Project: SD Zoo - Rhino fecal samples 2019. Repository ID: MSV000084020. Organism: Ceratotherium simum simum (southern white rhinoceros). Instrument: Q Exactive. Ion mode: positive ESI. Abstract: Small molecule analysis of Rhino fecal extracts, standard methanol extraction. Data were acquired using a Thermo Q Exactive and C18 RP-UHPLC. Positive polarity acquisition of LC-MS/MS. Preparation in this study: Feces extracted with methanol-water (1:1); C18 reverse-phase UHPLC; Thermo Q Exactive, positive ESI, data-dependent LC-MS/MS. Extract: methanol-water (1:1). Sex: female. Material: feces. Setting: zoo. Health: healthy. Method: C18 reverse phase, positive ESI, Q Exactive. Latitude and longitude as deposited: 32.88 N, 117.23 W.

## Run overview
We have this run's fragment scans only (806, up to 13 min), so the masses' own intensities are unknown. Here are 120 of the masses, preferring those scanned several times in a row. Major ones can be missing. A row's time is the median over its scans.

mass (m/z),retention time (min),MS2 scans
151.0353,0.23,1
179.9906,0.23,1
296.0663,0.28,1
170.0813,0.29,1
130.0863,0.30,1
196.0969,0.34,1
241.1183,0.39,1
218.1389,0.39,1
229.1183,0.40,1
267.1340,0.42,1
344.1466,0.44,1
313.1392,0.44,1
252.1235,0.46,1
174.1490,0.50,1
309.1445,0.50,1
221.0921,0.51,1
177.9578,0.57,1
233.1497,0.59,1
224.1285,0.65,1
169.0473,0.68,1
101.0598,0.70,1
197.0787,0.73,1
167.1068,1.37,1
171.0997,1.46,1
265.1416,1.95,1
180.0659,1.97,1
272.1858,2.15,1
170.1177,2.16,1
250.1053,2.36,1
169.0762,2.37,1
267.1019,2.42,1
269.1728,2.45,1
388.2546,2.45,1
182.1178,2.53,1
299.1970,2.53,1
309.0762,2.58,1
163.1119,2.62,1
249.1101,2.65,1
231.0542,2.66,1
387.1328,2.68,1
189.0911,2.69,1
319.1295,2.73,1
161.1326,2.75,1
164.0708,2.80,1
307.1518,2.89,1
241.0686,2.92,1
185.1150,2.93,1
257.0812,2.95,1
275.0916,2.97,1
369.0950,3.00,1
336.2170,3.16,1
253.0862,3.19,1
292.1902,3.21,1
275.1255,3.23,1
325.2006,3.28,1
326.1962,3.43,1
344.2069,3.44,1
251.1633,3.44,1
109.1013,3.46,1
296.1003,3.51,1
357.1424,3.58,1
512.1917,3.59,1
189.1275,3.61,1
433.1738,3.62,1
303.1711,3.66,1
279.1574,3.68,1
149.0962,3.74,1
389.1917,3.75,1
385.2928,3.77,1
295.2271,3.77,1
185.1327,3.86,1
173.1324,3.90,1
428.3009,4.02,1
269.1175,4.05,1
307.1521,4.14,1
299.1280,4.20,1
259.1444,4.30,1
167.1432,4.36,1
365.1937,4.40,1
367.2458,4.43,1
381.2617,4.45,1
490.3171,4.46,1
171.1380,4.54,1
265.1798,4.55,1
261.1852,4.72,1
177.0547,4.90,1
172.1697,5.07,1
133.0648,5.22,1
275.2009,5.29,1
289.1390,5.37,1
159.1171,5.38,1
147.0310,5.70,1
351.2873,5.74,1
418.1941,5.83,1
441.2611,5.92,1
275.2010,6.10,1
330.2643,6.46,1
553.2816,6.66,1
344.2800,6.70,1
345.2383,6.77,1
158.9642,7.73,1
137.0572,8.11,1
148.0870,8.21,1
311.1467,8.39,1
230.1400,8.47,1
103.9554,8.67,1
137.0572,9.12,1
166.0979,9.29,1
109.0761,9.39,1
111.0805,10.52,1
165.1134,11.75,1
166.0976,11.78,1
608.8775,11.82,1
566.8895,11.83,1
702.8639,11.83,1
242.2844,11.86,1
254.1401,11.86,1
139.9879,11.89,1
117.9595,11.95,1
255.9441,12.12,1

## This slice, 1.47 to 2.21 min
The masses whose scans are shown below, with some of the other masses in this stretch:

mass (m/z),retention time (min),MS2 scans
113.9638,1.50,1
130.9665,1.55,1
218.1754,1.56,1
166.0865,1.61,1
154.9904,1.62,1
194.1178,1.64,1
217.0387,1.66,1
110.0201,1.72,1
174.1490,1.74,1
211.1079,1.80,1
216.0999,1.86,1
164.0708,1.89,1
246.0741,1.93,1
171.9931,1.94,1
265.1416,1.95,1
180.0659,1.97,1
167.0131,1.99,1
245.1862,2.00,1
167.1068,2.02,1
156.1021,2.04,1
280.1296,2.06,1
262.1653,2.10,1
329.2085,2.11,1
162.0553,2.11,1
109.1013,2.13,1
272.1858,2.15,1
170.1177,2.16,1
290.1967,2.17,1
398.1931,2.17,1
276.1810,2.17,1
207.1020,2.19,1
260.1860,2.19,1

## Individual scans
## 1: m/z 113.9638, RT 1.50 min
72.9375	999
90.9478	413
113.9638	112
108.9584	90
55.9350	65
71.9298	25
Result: Reads as inorganic or metal-containing ion. Confidence 0.80.

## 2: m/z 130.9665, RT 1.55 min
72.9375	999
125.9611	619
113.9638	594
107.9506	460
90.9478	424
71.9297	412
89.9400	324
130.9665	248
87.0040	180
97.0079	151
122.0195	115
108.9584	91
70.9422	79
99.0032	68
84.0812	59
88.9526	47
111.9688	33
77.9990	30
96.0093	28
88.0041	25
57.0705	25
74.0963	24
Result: Reads as inorganic or metal-containing ion. Confidence 0.80.

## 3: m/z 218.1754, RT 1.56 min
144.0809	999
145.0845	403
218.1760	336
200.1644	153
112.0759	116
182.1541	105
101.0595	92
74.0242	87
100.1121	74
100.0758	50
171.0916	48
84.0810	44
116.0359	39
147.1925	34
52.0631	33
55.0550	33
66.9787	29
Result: Likely formula C11H23NO3 ([M+H]+, ion C11H24NO3+).

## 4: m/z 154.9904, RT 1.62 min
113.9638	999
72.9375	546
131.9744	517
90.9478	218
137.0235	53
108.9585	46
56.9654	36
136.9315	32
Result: Reads as inorganic or metal-containing ion. Confidence 0.80.

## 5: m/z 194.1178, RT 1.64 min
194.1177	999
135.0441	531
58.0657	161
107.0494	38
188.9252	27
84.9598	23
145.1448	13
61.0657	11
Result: Tentatively (4-carboxyphenyl)methyl-trimethylazanium, C[N+](C)(C)Cc1ccc(C(=O)O)cc1 (C11H16NO2, [M]+). Confidence 0.58.
Structure candidates for C11H16NO2 [M]+, most likely first:
- (4-carboxyphenyl)methyl-trimethylazanium, C[N+](C)(C)Cc1ccc(C(=O)O)cc1, p=58%
- (3-carboxyphenyl)methyl-trimethylazanium, C[N+](C)(C)Cc1cccc(C(=O)O)c1, p=6%
- not listed, p=36%
Fragment ions:
- 194.1177: C11H16NO2+ precursor
- 135.0441: C8H7O2+ (C3H9N lost)
- 107.0494: C7H7O+ (C4H9NO lost)
- 58.0657: C3H8N+

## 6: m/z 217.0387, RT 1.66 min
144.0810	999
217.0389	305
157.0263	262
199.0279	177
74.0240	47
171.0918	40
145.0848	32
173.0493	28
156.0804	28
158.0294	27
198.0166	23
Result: Precursor loses H2O to 199.0279.

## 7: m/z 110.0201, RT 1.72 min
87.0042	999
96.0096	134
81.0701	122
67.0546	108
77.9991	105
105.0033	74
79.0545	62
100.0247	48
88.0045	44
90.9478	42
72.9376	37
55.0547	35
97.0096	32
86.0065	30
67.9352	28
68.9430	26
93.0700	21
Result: Reads as inorganic or metal-containing ion. A better scan would help confirm this. Confidence 0.89.

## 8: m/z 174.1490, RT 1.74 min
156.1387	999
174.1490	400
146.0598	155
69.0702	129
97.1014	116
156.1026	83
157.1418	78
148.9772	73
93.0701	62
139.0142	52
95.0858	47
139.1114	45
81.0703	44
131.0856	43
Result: Tentatively 9-aminononanoic acid, NCCCCCCCCC(=O)O (C9H19NO2, [M+H]+). Confidence 0.65.
Structure candidates for C9H19NO2 [M+H]+, most likely first:
- 9-aminononanoic acid, NCCCCCCCCC(=O)O, p=65%
- not listed, p=35%
Fragment ions:
- 174.1490: C9H20NO2+ precursor
- 156.1387: C9H18NO+ (H2O lost)
- 139.1114: C9H15O+ (H2O + NH3 lost)
- 97.1014: C7H13+ (C2H7NO2 lost)
- 95.0858: C7H11+
- 93.0701: C7H9+
- 81.0703: C6H9+
- 69.0702: C5H9+

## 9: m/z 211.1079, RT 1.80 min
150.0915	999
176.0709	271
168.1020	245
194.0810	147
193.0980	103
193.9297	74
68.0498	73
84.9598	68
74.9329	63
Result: Likely formula C10H14N2O3 ([M+H]+, ion C10H15N2O3+). Confidence 0.96.
Structure candidates for C10H14N2O3 [M+H]+, most likely first:
- NC(=O)c1ccn(CCCCC(=O)O)c1 (in silico), p=10%
- not listed, p=90%
Fragment ions:
- 194.0810: C10H12NO3+ (NH3 lost)
- 193.0980: C10H13N2O2+ (H2O lost)
- 176.0709: C10H10NO2+ (H2O + NH3 lost)
- 168.1020: C9H14NO2+ (HNCO lost)
- 150.0915: C9H12NO+ (CH3NO2 lost)
- 68.0498: C4H6N+

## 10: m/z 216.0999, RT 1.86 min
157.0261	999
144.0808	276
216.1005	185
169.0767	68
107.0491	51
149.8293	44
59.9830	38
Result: Ion formula probably C11H15NNaO2+. Confidence 0.69.
Structure candidates for C11H15NO2 [M+Na]+, most likely first:
- 2-phenyl-2-(trimethylazaniumyl)acetate, C[N+](C)(C)C(C(=O)[O-])c1ccccc1, p=10%
- not listed, p=90%
Fragment ions:
- 216.1005: C11H15NNaO2+ precursor
- 157.0261: C8H6NaO2+ (C3H9N lost)
- 144.0808: C10H10N+
- 107.0491: C7H7O+

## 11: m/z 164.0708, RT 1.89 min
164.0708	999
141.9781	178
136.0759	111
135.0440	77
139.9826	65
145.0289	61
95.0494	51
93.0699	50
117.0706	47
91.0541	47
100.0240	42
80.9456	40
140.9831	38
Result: Ion formula probably C9H10NO2+.

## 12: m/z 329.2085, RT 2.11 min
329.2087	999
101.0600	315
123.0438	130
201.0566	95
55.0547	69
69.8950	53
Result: Ion formula probably C16H29N2O5+. A better scan would help confirm this. Confidence 0.66.
Structure candidates for C16H28N2O5 [M+H]+, most likely first:
- CC(C)CC(NC(=O)OC(C)(C)C)C(=O)N1CCCC1C(=O)O, p=17%
- not listed, p=83%
Fragment ions:
- 329.2087: C16H29N2O5+ precursor
- 123.0438: C7H7O2+
- 101.0600: C5H9O2+
- 55.0547: C4H7+

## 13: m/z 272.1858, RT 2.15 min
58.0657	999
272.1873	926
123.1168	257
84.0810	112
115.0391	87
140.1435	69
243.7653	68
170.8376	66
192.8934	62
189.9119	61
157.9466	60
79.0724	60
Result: Likely formula C14H25NO4 ([M+H]+, ion C14H26NO4+). Confidence 0.95. Likely class: Fatty Acyls.
Structure candidates for C14H25NO4 [M+H]+, most likely first:
- COC(=O)CCC(=O)OC1CC(C)(C)NC(C)(C)C1, p=25%
- CC1(C)CC(OC(=O)CCCC(=O)O)CC(C)(C)N1, p=23%
- CC(CC(=O)OC1CC(C)(C)NC(C)(C)C1)C(=O)O, p=4%
- not listed, p=48%
Fragment ions:
- 272.1873: C14H26NO4+ precursor
- 140.1435: C9H18N+
- 123.1168: C9H15+
- 115.0391: C5H7O3+
- 84.0810: C5H10N+
- 58.0657: C3H8N+

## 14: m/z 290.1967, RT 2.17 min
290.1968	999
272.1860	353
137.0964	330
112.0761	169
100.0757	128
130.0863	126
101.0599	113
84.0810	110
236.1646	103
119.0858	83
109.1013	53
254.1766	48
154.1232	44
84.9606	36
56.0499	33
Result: Likely formula C14H27NO5 ([M+H]+, ion C14H28NO5+). Confidence 0.99.
Fragment ions:
- 290.1968: C14H28NO5+ precursor
- 272.1860: C14H26NO4+ (H2O lost)
- 236.1646: C14H22NO2+ (3 H2O lost)
- 154.1232: C9H16NO+
- 137.0964: C9H13O+
- 130.0863: C6H12NO2+
- 119.0858: C9H11+
- 112.0761: C6H10NO+
- 109.1013: C8H13+
- 101.0599: C5H9O2+
- 100.0757: C5H10NO+
- 84.0810: C5H10N+
- 56.0499: C3H6N+

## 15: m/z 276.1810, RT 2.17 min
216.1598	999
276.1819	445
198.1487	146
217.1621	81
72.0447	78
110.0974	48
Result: Likely formula C13H25NO5 ([M+H]+, ion C13H26NO5+). Confidence 0.96.
Fragment ions:
- 276.1819: C13H26NO5+ precursor
- 216.1598: C11H22NO3+ (C2H4O2 lost)
- 198.1487: C11H20NO2+ (C2H6O3 lost)
- 110.0974: C7H12N+
- 72.0447: C3H6NO+

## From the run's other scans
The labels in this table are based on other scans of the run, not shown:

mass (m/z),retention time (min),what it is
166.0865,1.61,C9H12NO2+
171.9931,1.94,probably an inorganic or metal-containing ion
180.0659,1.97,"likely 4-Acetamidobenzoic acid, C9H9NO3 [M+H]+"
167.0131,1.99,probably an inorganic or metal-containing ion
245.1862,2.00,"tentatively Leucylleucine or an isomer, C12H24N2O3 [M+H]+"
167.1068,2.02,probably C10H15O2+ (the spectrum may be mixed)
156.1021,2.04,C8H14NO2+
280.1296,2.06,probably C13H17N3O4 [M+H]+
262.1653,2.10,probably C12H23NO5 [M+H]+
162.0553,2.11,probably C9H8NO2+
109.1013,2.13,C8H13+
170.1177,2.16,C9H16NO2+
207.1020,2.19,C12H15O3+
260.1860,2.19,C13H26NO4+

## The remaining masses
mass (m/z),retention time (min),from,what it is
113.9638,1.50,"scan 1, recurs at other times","probably an inorganic or metal-containing ion (perhaps background, or a peak's tail)"
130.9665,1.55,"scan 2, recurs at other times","probably an inorganic or metal-containing ion (perhaps background, or a peak's tail)"
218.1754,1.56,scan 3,probably C11H23NO3 [M+H]+
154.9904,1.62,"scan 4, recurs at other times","probably an inorganic or metal-containing ion (perhaps background, or a peak's tail)"
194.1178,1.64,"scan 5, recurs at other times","tentatively (4-carboxyphenyl)methyl-trimethylazanium, C11H16NO2 [M]+, usually a lab contaminant (perhaps background, or a peak's tail)"
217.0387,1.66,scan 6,not assigned
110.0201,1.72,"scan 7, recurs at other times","probably an inorganic or metal-containing ion (perhaps background, or a peak's tail)"
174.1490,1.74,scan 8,"tentatively 9-aminononanoic acid, C9H19NO2 [M+H]+"
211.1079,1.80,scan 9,probably C10H14N2O3 [M+H]+
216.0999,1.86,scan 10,tentatively C11H15NNaO2+
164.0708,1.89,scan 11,tentatively C9H10NO2+
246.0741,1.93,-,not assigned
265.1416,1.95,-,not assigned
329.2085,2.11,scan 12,tentatively C16H29N2O5+
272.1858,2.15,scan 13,probably C14H25NO4 [M+H]+
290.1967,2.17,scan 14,probably C14H27NO5 [M+H]+
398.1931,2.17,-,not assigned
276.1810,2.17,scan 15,probably C13H25NO5 [M+H]+